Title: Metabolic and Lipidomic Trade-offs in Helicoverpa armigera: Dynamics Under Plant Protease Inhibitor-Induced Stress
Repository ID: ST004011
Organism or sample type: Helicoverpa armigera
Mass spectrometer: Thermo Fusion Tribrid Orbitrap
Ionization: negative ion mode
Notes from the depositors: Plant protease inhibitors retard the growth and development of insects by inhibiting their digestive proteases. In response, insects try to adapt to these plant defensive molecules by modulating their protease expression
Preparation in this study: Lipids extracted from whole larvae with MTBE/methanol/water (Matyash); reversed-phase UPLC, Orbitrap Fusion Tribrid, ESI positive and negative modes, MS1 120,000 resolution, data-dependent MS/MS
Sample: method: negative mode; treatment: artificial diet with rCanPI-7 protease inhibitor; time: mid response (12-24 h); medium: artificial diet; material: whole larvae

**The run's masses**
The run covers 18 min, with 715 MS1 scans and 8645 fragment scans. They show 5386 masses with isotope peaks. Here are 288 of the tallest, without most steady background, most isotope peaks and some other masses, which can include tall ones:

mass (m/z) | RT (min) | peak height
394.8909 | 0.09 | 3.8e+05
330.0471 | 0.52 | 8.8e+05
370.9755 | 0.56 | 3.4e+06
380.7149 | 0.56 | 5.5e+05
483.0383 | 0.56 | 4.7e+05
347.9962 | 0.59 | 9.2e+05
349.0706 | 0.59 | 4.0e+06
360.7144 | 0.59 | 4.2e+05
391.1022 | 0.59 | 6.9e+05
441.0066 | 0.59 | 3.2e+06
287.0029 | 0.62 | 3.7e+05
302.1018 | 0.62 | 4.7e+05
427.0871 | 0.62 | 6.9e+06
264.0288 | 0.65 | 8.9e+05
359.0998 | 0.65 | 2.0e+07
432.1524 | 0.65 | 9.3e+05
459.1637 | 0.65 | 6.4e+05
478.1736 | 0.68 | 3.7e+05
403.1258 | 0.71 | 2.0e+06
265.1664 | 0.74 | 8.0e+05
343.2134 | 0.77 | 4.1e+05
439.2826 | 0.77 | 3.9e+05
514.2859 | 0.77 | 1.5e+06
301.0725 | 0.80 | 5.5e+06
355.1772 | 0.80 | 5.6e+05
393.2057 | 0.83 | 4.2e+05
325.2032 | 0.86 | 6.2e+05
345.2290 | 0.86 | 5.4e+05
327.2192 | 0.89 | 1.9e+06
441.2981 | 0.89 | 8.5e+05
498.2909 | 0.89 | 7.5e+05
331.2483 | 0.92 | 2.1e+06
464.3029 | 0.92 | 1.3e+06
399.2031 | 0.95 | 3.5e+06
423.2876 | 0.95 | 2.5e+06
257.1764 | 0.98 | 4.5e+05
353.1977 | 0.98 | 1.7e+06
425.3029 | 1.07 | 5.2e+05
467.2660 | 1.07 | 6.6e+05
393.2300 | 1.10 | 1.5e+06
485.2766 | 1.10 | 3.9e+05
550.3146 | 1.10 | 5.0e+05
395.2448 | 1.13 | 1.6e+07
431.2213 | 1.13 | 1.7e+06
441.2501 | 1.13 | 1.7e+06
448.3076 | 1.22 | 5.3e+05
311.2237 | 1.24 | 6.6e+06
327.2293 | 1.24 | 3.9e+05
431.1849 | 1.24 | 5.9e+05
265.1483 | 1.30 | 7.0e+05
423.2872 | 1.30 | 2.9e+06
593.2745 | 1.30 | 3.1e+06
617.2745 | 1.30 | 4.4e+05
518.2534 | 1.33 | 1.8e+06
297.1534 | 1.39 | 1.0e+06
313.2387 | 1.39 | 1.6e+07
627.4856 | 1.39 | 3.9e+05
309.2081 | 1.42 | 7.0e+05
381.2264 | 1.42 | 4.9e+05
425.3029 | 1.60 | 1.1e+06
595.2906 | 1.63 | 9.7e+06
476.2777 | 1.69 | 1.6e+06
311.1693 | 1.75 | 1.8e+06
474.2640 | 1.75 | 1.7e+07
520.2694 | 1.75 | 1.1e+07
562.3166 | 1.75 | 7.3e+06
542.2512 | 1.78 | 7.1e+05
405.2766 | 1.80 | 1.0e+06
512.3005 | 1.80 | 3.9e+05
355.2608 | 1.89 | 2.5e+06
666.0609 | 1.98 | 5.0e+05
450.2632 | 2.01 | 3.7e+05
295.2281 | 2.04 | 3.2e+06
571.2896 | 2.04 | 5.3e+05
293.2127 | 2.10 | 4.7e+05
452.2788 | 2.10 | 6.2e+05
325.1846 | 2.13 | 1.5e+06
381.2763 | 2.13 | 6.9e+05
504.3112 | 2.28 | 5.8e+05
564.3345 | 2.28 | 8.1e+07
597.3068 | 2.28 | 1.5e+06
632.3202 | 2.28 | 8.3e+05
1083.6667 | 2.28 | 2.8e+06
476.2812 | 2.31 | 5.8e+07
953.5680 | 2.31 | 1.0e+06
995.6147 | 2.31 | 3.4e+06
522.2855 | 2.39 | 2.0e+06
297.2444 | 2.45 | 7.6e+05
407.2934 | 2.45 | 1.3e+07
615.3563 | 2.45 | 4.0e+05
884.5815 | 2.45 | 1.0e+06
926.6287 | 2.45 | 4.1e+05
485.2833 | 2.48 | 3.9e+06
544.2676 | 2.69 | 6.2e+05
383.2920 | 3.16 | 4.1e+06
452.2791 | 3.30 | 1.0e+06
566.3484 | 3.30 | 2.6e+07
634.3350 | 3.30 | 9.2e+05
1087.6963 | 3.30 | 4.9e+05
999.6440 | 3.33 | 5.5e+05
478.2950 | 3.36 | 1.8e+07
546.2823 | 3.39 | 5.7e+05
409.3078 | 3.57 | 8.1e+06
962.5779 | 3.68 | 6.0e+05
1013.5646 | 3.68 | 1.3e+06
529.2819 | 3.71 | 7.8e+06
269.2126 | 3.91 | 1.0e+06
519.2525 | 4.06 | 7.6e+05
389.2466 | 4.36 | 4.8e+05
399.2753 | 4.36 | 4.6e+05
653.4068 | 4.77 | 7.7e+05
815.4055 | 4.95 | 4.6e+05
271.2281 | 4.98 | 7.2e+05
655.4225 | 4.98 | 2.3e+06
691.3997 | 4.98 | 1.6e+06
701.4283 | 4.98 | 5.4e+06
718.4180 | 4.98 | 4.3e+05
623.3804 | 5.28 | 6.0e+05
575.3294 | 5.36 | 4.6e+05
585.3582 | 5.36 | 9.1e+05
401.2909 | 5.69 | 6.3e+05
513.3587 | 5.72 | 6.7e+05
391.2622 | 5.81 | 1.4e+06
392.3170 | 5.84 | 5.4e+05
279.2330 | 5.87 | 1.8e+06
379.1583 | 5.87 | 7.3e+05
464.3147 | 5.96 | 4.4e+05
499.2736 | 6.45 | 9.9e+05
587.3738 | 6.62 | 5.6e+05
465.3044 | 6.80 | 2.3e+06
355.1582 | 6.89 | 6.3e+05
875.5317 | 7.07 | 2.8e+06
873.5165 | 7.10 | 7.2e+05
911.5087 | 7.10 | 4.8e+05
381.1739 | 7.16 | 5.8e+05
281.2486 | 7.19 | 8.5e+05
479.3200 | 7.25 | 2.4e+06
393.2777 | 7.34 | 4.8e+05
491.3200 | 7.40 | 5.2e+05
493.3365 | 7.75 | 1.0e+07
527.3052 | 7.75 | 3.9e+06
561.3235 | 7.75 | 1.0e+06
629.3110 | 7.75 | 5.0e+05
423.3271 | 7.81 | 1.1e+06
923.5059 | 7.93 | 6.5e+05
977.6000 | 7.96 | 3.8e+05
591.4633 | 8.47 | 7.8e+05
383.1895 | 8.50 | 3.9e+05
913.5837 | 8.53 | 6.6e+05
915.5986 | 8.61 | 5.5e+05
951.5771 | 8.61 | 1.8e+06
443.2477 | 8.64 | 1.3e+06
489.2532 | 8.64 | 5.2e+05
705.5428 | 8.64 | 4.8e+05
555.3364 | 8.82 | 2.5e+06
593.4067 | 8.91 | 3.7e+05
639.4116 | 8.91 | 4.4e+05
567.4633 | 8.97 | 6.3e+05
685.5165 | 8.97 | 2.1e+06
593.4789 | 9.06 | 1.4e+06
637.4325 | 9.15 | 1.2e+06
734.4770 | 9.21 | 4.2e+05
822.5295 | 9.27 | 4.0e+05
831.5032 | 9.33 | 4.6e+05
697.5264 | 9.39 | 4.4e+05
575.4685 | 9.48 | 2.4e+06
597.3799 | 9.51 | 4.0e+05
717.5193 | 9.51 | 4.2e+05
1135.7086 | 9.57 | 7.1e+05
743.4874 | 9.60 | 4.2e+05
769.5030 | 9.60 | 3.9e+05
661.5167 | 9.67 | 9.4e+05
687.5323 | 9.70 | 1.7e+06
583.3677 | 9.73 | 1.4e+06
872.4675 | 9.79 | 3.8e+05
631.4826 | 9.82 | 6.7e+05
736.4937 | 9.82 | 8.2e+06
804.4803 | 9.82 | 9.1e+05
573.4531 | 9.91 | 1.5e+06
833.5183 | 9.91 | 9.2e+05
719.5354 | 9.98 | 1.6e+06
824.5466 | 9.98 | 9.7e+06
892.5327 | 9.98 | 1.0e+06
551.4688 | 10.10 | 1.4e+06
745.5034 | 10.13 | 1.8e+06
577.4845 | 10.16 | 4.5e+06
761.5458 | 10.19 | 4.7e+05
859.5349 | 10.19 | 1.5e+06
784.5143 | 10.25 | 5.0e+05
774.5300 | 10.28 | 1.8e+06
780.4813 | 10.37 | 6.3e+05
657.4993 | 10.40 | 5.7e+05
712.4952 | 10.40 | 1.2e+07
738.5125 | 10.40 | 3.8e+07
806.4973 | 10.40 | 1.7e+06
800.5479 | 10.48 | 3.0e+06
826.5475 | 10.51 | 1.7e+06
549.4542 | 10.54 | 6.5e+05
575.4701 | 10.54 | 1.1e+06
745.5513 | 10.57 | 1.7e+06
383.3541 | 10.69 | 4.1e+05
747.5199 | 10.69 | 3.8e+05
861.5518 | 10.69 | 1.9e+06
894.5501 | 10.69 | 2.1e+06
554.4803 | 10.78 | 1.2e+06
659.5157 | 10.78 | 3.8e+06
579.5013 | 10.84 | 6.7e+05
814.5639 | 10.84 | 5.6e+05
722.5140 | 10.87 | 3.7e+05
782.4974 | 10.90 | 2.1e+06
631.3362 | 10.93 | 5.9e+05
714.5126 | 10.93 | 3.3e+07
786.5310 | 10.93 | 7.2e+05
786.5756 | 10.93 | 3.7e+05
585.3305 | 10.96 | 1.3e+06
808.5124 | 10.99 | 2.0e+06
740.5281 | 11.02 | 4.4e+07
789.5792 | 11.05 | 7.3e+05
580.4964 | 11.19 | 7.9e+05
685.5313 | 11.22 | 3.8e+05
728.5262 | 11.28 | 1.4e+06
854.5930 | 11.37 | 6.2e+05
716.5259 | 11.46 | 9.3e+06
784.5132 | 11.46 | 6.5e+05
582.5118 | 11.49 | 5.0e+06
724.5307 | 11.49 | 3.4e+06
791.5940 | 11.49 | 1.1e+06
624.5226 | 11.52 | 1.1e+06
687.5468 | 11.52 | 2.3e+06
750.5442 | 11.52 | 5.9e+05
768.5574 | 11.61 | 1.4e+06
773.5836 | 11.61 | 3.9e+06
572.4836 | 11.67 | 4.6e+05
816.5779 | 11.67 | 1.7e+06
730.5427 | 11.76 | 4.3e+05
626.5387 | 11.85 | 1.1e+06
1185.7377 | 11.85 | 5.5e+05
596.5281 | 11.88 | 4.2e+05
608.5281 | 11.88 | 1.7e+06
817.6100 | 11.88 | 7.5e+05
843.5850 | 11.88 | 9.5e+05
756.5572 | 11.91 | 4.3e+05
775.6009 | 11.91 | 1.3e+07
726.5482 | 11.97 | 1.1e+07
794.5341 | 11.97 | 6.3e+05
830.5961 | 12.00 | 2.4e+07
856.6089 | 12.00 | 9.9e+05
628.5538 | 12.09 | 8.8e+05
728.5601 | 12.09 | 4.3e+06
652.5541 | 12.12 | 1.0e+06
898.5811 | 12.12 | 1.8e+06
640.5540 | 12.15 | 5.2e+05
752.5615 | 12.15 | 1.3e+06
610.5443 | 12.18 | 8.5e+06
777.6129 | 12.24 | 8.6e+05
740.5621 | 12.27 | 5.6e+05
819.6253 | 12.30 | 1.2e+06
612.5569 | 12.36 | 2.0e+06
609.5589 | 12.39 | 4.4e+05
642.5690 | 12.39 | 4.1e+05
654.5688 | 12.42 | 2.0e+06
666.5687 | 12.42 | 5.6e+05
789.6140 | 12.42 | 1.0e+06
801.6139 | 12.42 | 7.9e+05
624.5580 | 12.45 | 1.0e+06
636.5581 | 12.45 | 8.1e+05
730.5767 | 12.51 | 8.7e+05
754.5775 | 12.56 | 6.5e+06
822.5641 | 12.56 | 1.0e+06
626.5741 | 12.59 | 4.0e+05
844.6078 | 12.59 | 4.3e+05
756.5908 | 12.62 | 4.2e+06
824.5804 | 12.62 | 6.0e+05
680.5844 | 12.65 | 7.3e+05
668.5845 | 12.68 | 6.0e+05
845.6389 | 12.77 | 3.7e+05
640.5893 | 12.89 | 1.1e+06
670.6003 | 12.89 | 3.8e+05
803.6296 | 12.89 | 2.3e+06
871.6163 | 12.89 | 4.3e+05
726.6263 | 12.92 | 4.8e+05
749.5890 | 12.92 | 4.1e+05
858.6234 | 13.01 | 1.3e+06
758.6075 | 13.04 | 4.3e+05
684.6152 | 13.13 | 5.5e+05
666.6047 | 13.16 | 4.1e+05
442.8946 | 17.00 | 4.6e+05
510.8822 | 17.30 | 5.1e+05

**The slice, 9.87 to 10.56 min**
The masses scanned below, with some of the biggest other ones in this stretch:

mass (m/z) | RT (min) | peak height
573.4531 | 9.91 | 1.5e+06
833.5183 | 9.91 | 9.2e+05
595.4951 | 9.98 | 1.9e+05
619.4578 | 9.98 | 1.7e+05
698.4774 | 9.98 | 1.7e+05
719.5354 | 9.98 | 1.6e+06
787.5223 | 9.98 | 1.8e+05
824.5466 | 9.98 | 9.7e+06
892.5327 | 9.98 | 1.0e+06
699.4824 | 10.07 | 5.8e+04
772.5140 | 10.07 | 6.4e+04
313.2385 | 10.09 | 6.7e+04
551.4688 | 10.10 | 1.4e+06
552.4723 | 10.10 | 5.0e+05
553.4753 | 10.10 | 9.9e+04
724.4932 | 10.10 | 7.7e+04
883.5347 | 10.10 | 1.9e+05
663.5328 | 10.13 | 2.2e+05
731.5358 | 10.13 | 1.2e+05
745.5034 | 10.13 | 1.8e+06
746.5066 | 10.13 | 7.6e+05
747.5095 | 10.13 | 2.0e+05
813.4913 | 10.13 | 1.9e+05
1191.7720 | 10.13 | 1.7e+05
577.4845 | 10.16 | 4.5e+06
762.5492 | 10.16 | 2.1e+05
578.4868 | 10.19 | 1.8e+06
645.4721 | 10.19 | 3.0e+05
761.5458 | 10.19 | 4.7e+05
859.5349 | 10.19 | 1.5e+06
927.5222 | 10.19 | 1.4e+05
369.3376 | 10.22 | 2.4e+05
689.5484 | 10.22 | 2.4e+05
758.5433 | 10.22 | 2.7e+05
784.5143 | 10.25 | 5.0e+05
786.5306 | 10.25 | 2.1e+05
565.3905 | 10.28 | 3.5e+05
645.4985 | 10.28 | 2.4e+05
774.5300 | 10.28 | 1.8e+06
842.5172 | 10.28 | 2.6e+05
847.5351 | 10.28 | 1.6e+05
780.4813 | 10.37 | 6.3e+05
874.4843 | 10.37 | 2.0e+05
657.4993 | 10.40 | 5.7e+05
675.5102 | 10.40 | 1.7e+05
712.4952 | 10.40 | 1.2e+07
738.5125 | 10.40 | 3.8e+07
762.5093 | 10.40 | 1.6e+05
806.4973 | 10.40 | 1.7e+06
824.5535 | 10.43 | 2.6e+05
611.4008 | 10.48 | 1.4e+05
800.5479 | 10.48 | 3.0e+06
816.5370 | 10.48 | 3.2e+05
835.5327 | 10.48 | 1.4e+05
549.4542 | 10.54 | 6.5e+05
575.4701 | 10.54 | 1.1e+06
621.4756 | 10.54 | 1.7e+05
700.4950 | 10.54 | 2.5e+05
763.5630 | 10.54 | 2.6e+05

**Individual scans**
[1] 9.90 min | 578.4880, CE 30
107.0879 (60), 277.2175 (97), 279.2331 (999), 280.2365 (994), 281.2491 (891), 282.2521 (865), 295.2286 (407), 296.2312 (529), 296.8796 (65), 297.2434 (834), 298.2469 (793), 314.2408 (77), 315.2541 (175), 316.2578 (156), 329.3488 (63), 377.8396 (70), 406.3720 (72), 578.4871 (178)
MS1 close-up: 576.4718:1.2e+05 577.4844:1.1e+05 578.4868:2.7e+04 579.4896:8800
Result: The ion is C36H65O5-. What was isolated is the M+1 isotope of that ion.

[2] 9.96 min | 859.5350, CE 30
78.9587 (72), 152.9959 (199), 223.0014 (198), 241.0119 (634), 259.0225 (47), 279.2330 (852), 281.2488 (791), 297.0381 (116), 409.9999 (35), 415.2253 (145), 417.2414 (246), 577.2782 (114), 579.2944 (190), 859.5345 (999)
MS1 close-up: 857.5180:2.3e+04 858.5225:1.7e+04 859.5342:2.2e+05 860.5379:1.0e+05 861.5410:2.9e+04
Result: The fragments point to phosphatidylinositol: PI 18:1_18:2, C45H81O13P, [M-H]-. Chain lengths come from the fragments; sn-positions and double-bond positions are open.
Annotated peaks: 78.9587 O3P-; 152.9959 C3H6O5P-; 223.0014 C6H8O7P-; 241.0119 C6H10O8P-; 259.0225 C6H12O9P-; 279.2330 C18H31O2-; 281.2488 C18H33O2-; 297.0381 C9H14O9P-; 415.2253 C21H36O6P-; 417.2414 C21H38O6P-; 577.2782 C27H46O11P-; 579.2944 C27H48O11P-; 859.5345 precursor

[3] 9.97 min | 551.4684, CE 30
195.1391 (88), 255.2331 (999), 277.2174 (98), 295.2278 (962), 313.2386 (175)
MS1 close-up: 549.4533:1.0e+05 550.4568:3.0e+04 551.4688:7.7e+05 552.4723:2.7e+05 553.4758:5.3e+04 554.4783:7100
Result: The ion is C34H63O5-. Estimated probability 1.00. Class: Fatty Acyls.
Annotated peaks: 195.1391 C12H19O2-; 255.2331 C16H31O2-; 277.2174 C18H29O2-; 295.2278 C18H31O3-; 313.2386 C18H33O4-

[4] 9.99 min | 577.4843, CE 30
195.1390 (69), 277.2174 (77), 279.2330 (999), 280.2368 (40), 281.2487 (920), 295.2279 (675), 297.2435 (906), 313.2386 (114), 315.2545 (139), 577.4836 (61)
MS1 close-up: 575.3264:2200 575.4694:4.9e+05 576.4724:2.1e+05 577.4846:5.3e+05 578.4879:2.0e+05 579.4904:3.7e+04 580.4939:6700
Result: The ion is C36H65O5-. Estimated probability 1.00. Class: Fatty Acyls.
Annotated peaks: 195.1390 C12H19O2-; 277.2174 C18H29O2-; 279.2330 C18H31O2-; 281.2487 C18H33O2-; 295.2279 C18H31O3-; 297.2435 C18H33O3-; 313.2386 C18H33O4-; 315.2545 C18H35O4-; 577.4836 precursor

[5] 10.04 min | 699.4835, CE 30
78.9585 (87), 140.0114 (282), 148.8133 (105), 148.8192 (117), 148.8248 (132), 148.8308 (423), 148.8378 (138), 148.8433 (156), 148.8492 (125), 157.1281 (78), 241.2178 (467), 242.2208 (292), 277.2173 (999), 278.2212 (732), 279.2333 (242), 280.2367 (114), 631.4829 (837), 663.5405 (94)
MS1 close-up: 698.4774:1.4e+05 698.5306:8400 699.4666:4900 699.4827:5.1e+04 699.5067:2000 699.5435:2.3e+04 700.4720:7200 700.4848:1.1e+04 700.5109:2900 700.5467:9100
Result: The ion is C38H69NO8P-. What was isolated is the M+1 isotope of that ion.

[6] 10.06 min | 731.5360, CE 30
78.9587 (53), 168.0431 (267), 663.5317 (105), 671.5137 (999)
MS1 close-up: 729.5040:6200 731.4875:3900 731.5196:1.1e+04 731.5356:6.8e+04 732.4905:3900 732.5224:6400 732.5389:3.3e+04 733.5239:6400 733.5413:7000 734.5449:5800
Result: SM 33:2;O2, C38H75N2O6P, [M+HCOO]-; sphingomyelin by its class-specific fragments.
Annotated peaks: 78.9587 O3P-; 168.0431 C4H11NO4P-; 671.5137 C37H72N2O6P- (loss of C2H4O2)

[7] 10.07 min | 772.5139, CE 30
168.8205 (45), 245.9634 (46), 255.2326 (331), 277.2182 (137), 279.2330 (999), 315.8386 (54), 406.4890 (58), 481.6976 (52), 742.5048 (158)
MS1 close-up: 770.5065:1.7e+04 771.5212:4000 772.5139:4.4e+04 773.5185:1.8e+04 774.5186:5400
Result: Likely formula C41H76NO10P ([M-H]-, ion C41H75NO10P-). Estimated probability 0.71. Class: Glycerophospholipids.
Annotated peaks: 255.2326 C16H31O2-; 277.2182 C18H29O2-; 279.2330 C18H31O2-; 742.5048 C40H73NO9P- (loss of CH2O)

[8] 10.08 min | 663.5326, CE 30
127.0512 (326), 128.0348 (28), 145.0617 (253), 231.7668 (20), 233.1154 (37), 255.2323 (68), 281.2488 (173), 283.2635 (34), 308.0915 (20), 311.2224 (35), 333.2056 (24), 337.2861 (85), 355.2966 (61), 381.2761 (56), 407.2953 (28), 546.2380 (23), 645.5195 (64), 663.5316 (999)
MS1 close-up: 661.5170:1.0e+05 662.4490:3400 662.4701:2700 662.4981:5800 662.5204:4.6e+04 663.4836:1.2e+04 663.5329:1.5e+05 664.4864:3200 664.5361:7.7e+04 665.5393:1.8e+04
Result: Likely formula C39H72N2O6 ([M-H]-, ion C39H71N2O6-). Estimated probability 0.92. Class: Carboxylic acids and derivatives.
Structure candidates for C39H72N2O6 [M-H]-, most likely first: 0.06 CCCCCCCCCCCCCCCC(=O)N(C(=O)CCCCCCCC=CCC(O)CCCCCC)C(CCC(N)=O)C(=O)O (in silico); 0.06 CCCCCCCCCCCCCCCC(=O)OCCCCCCCCC=CCCCCCCCC(=O)NC(CCC(N)=O)C(=O)O (in silico); 0.03 CCCCCCCCC=CC(CCCCCCC(=O)NC(CCC(N)=O)C(=O)O)OC(=O)CCCCCCCCCCCCCCC (in silico); 0.85 none of these
Annotated peaks: 127.0512 C5H7N2O2-; 128.0348 C5H6NO3-; 145.0617 C5H9N2O3-; 233.1154 C9H17N2O5-; 255.2323 C16H31O2-; 281.2488 C18H33O2-; 283.2635 C18H35O2-; 311.2224 C18H31O4-; 333.2056 C20H29O4-; 337.2861 C20H37N2O2-; 355.2966 C20H39N2O3-; 381.2761 C21H37N2O4-; 645.5195 C39H69N2O5- (loss of H2O); 663.5316 precursor

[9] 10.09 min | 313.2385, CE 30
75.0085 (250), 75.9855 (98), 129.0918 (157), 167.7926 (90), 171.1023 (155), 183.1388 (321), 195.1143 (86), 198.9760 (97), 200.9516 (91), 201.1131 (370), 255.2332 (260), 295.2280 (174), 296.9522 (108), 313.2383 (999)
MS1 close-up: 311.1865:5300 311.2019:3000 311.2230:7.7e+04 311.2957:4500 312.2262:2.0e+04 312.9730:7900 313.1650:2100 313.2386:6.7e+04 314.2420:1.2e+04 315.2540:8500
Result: The ion is C18H33O4-. Estimated probability 1.00. Class: Fatty Acyls.
Annotated peaks: 75.0085 C2H3O3-; 129.0918 C7H13O2- (loss of C11H20O2); 171.1023 C9H15O3- (loss of C9H18O); 183.1388 C11H19O2- (loss of C7H14O2); 201.1131 C10H17O4- (loss of C8H16); 255.2332 C16H31O2- (loss of C2H2O2); 295.2280 C18H31O3- (loss of H2O); 313.2383 precursor

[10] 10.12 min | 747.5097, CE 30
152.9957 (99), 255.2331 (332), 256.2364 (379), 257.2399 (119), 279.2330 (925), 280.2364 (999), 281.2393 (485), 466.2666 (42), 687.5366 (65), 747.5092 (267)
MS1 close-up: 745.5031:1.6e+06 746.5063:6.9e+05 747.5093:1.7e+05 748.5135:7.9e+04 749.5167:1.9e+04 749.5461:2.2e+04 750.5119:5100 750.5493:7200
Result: Tentative composition C40H74O10P-. What was isolated is the M+2 isotope of that ion. Estimated probability 0.79.

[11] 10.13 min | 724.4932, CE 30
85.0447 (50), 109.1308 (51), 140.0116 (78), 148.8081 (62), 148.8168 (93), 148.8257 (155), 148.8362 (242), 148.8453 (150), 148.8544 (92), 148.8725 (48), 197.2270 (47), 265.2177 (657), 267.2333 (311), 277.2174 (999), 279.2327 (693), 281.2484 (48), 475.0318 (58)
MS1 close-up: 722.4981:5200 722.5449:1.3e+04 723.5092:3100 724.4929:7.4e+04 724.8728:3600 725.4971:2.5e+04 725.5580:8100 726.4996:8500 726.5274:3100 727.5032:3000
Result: Fragments are those of a phosphatidylethanolamine. Mass fits PE 35:4, C40H72NO8P, as [M-H]-. Sum composition; the individual chains are not resolved.
Annotated peaks: 140.0116 C2H7NO4P-; 197.2270 C14H29-; 265.2177 C17H29O2-; 267.2333 C17H31O2-; 277.2174 C18H29O2-; 279.2327 C18H31O2-; 281.2484 C18H33O2-

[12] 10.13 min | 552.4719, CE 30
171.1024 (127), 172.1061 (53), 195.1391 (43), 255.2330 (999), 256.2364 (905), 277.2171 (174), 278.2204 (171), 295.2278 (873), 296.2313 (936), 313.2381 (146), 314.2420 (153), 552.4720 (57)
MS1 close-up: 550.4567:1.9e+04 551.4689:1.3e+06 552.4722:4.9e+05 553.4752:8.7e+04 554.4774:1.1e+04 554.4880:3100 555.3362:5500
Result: The ion is C34H63O5-. Estimated probability 0.98. Class: Fatty Acyls. What was isolated is the M+1 isotope of that ion.

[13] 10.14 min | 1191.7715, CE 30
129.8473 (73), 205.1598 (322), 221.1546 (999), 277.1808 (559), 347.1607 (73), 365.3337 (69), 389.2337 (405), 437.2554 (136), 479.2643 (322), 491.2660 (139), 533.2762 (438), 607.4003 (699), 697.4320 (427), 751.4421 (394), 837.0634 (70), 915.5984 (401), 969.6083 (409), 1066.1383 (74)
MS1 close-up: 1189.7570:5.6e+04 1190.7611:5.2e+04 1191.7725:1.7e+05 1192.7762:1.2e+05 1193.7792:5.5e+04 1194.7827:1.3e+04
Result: Tentative composition C73H107O13-. Estimated probability 0.57.
Annotated peaks: 205.1598 C14H21O-; 221.1546 C14H21O2-; 277.1808 C17H25O3-; 389.2337 C23H33O5-; 437.2554 C24H37O7-; 479.2643 C26H39O8-; 491.2660 C27H39O8-; 697.4320 C41H61O9-; 751.4421 C44H63O10-; 915.5984 C56H83O10-; 969.6083 C59H85O11-

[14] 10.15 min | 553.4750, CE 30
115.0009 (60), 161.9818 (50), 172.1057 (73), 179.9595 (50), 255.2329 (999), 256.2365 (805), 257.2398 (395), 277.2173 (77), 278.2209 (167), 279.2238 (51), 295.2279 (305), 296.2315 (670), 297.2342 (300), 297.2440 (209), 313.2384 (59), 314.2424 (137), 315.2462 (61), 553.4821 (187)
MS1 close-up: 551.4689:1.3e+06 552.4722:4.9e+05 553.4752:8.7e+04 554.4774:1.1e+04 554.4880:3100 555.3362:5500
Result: Tentative composition C34H63O5-. What was isolated is the M+2 isotope of that ion.

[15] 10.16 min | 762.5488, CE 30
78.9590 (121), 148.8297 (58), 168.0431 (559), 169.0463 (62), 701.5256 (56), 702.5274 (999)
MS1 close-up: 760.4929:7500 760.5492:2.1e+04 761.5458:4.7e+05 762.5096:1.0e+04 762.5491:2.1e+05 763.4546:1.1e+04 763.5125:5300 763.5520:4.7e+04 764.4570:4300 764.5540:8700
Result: The ion is C40H78N2O9P-. What was isolated is the M+1 isotope of that ion.

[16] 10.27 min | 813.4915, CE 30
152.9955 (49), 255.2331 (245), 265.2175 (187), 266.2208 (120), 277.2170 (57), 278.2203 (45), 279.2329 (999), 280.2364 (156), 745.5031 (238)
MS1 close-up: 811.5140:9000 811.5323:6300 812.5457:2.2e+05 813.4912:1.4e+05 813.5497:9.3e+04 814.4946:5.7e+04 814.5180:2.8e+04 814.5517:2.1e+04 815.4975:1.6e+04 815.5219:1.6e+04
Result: Tentative composition C41H75NaO12P-.
Annotated peaks: 255.2331 C16H31O2-; 265.2175 C17H29O2-; 277.2170 C18H29O2-; 279.2329 C18H31O2-

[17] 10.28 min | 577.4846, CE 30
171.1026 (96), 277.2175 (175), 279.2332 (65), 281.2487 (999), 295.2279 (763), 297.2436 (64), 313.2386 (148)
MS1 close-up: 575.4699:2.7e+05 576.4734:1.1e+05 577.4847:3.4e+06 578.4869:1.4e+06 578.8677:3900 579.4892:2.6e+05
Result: The ion is C36H65O5-. Estimated probability 1.00. Class: Fatty Acyls.
Annotated peaks: 171.1026 C9H15O3-; 277.2175 C18H29O2-; 279.2332 C18H31O2-; 281.2487 C18H33O2-; 295.2279 C18H31O3-; 297.2436 C18H33O3-; 313.2386 C18H33O4-

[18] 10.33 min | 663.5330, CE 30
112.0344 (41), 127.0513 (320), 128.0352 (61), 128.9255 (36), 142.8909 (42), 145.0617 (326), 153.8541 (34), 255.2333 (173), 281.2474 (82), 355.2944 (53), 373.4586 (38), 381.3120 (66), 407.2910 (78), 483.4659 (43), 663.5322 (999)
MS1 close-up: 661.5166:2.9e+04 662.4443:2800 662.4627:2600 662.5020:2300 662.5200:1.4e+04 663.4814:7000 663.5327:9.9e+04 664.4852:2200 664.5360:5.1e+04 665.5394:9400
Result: The ion is C39H71N2O6-. Estimated probability 0.96. Class: Carboxylic acids and derivatives.
Annotated peaks: 127.0513 C5H7N2O2-; 128.0352 C5H6NO3-; 145.0617 C5H9N2O3-; 255.2333 C16H31O2-; 281.2474 C18H33O2-; 381.3120 C22H41N2O3-; 407.2910 C23H39N2O4-; 663.5322 precursor

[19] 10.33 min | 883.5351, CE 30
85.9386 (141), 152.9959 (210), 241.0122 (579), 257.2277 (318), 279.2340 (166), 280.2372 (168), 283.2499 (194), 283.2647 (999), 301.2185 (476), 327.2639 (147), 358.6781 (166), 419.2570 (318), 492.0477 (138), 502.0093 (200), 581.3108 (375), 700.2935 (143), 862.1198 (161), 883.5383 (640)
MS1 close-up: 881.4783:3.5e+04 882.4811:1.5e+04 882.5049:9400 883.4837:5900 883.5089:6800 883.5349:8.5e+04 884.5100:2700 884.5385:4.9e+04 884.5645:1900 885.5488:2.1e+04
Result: The fragments point to phosphatidylinositol: PI 18:0_20:5, C47H81O13P, [M-H]-.
Annotated peaks: 152.9959 C3H6O5P-; 241.0122 C6H10O8P-; 257.2277 C19H29-; 279.2340 C18H31O2-; 283.2647 C18H35O2-; 301.2185 C20H29O2-; 419.2570 C21H40O6P-; 581.3108 C27H50O11P-; 883.5383 precursor

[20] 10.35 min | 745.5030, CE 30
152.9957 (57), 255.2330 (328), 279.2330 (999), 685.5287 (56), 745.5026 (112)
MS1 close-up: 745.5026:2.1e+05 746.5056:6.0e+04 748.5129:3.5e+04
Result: Fragments are those of a phosphatidylglycerol (or its isomer BMP). Mass fits PG 16:0_18:2, C40H75O10P, as [M-H]-.
Annotated peaks: 152.9957 C3H6O5P-; 255.2330 C16H31O2-; 279.2330 C18H31O2-; 745.5026 precursor

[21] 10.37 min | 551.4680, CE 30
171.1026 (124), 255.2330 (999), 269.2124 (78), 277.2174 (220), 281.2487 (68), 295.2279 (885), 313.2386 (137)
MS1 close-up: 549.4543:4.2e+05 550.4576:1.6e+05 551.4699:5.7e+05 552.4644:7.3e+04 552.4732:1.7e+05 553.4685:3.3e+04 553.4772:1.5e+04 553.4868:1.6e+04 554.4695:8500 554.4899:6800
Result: The ion is C34H63O5-. Estimated probability 1.00. Class: Fatty Acyls.
Annotated peaks: 171.1026 C9H15O3-; 255.2330 C16H31O2-; 269.2124 C16H29O3-; 277.2174 C18H29O2-; 281.2487 C18H33O2-; 295.2279 C18H31O3-; 313.2386 C18H33O4-

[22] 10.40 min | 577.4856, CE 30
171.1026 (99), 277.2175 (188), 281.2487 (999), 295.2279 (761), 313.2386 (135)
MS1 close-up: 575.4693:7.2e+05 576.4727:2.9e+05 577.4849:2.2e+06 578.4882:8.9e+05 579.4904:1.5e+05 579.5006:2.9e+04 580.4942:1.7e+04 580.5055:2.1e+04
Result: The ion is C36H65O5-. Estimated probability 1.00. Class: Fatty Acyls.
Annotated peaks: 171.1026 C9H15O3-; 277.2175 C18H29O2-; 281.2487 C18H33O2-; 295.2279 C18H31O3-; 313.2386 C18H33O4-

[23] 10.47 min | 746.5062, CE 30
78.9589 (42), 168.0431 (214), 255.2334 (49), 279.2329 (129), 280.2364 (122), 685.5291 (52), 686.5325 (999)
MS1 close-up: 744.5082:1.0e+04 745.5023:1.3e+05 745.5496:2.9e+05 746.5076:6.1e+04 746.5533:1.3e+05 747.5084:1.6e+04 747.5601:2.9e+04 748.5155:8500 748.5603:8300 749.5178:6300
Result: The ion is C40H74O10P-. What was isolated is the M+1 isotope of that ion. The spectrum may be mixed.

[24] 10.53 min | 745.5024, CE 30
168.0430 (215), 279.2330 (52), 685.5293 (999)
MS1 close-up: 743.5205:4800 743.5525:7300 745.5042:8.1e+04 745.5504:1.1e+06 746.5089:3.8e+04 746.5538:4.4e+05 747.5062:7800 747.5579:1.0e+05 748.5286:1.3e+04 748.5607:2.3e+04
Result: Tentative composition C40H74O10P-. Another ion of the same compound would help confirm this. The spectrum may be mixed.

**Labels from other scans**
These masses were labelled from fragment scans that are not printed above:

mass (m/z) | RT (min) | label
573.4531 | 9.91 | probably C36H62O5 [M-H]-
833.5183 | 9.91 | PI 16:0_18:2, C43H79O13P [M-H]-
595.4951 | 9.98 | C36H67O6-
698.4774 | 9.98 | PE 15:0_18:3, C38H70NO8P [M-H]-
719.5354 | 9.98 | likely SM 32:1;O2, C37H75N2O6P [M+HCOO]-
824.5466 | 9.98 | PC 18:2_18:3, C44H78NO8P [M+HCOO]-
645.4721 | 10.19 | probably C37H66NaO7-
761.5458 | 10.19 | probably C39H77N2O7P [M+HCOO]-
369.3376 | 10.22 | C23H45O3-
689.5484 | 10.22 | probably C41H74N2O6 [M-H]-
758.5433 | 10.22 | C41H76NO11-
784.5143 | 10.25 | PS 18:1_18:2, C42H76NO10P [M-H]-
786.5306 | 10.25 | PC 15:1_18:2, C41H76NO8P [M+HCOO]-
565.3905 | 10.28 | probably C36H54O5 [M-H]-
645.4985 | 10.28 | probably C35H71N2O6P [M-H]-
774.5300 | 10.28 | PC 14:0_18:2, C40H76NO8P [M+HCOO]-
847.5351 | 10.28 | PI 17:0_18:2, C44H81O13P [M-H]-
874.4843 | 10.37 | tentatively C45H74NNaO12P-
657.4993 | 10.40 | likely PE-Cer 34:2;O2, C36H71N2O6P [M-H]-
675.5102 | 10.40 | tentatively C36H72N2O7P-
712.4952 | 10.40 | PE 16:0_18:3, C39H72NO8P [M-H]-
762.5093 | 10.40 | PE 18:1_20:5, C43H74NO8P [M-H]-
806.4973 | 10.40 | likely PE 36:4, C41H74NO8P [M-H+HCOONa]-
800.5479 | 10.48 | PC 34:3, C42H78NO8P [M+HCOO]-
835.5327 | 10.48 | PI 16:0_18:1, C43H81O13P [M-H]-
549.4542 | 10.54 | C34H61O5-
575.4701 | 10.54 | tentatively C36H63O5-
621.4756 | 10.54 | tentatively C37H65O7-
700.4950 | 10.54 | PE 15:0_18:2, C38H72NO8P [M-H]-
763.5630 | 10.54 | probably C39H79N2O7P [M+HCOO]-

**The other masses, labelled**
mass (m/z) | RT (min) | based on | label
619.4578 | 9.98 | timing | probably [M+HCOO]- of the molecule that gives 573.4531 (C36H62O5)
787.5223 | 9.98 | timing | probably [M+HCOO+HCOONa]- of the molecule that gives 719.5354 (likely SM 32:1;O2)
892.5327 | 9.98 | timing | probably [M+HCOO+HCOONa]- of the molecule that gives 824.5466 (PC 18:2_18:3)
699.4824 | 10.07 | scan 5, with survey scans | probably an isotope peak of 698.4774
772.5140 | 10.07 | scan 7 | probably C41H76NO10P [M-H]-
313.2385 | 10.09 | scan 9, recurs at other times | C18H33O4- (perhaps background, or a peak's tail)
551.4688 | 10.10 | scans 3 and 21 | C34H63O5-
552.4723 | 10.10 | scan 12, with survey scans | probably an isotope peak of 551.4688
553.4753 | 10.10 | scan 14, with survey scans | probably an isotope peak of 551.4688
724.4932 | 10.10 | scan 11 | PE 35:4, C40H72NO8P [M-H]-
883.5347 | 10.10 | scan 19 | PI 18:0_20:5, C47H81O13P [M-H]-
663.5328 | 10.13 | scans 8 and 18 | probably C39H72N2O6 [M-H]-
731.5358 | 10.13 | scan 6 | SM 33:2;O2, C38H75N2O6P [M+HCOO]-
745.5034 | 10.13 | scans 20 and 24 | PG 16:0_18:2 or its isomer BMP, C40H75O10P [M-H]-
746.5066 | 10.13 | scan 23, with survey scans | probably an isotope peak of 745.5034
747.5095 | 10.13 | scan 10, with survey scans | probably an isotope peak of 745.5034
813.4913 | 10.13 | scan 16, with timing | probably [M-H+HCOONa]- of the molecule that gives 745.5034 (PG 16:0_18:2 or its isomer BMP)
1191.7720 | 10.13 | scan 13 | tentatively C73H107O13-
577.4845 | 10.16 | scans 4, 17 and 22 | C36H65O5-
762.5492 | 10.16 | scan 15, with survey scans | probably an isotope peak of 761.5458
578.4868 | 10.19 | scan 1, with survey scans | probably an isotope peak of 577.4845
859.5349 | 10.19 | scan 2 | PI 18:1_18:2, C45H81O13P [M-H]-
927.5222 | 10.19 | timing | probably [M-H+HCOONa]- of the molecule that gives 859.5349 (PI 18:1_18:2)
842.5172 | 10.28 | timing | probably [M+HCOO+HCOONa]- of the molecule that gives 774.5300 (PC 14:0_18:2)
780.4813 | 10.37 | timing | probably [M-H+HCOONa]- of the molecule that gives 712.4952 (PE 16:0_18:3)
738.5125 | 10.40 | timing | probably [M-H]- of the molecule that gives 806.4973 (likely PE 36:4)
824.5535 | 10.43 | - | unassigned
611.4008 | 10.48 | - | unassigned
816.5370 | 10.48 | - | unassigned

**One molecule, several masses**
- At 9.91 min, 2 masses probably come from one molecule, C36H62O5: 573.4531 [M-H]- and 619.4578 [M+HCOO]-.
- At 9.98 min, 2 masses probably come from one molecule, PC 18:2_18:3 (C44H78NO8P): 824.5466 [M+HCOO]- and 892.5327 [M+HCOO+HCOONa]-.
- At 9.98 min, 2 masses probably come from one molecule, likely SM 32:1;O2 (C37H75N2O6P): 719.5354 [M+HCOO]- and 787.5223 [M+HCOO+HCOONa]-.
- At 10.13 min, 2 masses probably come from one molecule, PG 16:0_18:2 or its isomer BMP (C40H75O10P): 745.5034 [M-H]- and 813.4913 [M-H+HCOONa]-.
- At 10.19 min, 2 masses probably come from one molecule, PI 18:1_18:2 (C45H81O13P): 859.5349 [M-H]- and 927.5222 [M-H+HCOONa]-.
- At 10.28 min, 2 masses probably come from one molecule, PC 14:0_18:2 (C40H76NO8P): 774.5300 [M+HCOO]- and 842.5172 [M+HCOO+HCOONa]-.
- At 10.40 min, 2 masses probably come from one molecule, PE 16:0_18:3 (C39H72NO8P): 712.4952 [M-H]- and 780.4813 [M-H+HCOONa]-.
- At 10.40 min, 2 masses probably come from one molecule, likely PE 36:4 (C41H74NO8P): 806.4973 [M-H+HCOONa]- and 738.5125 [M-H]-.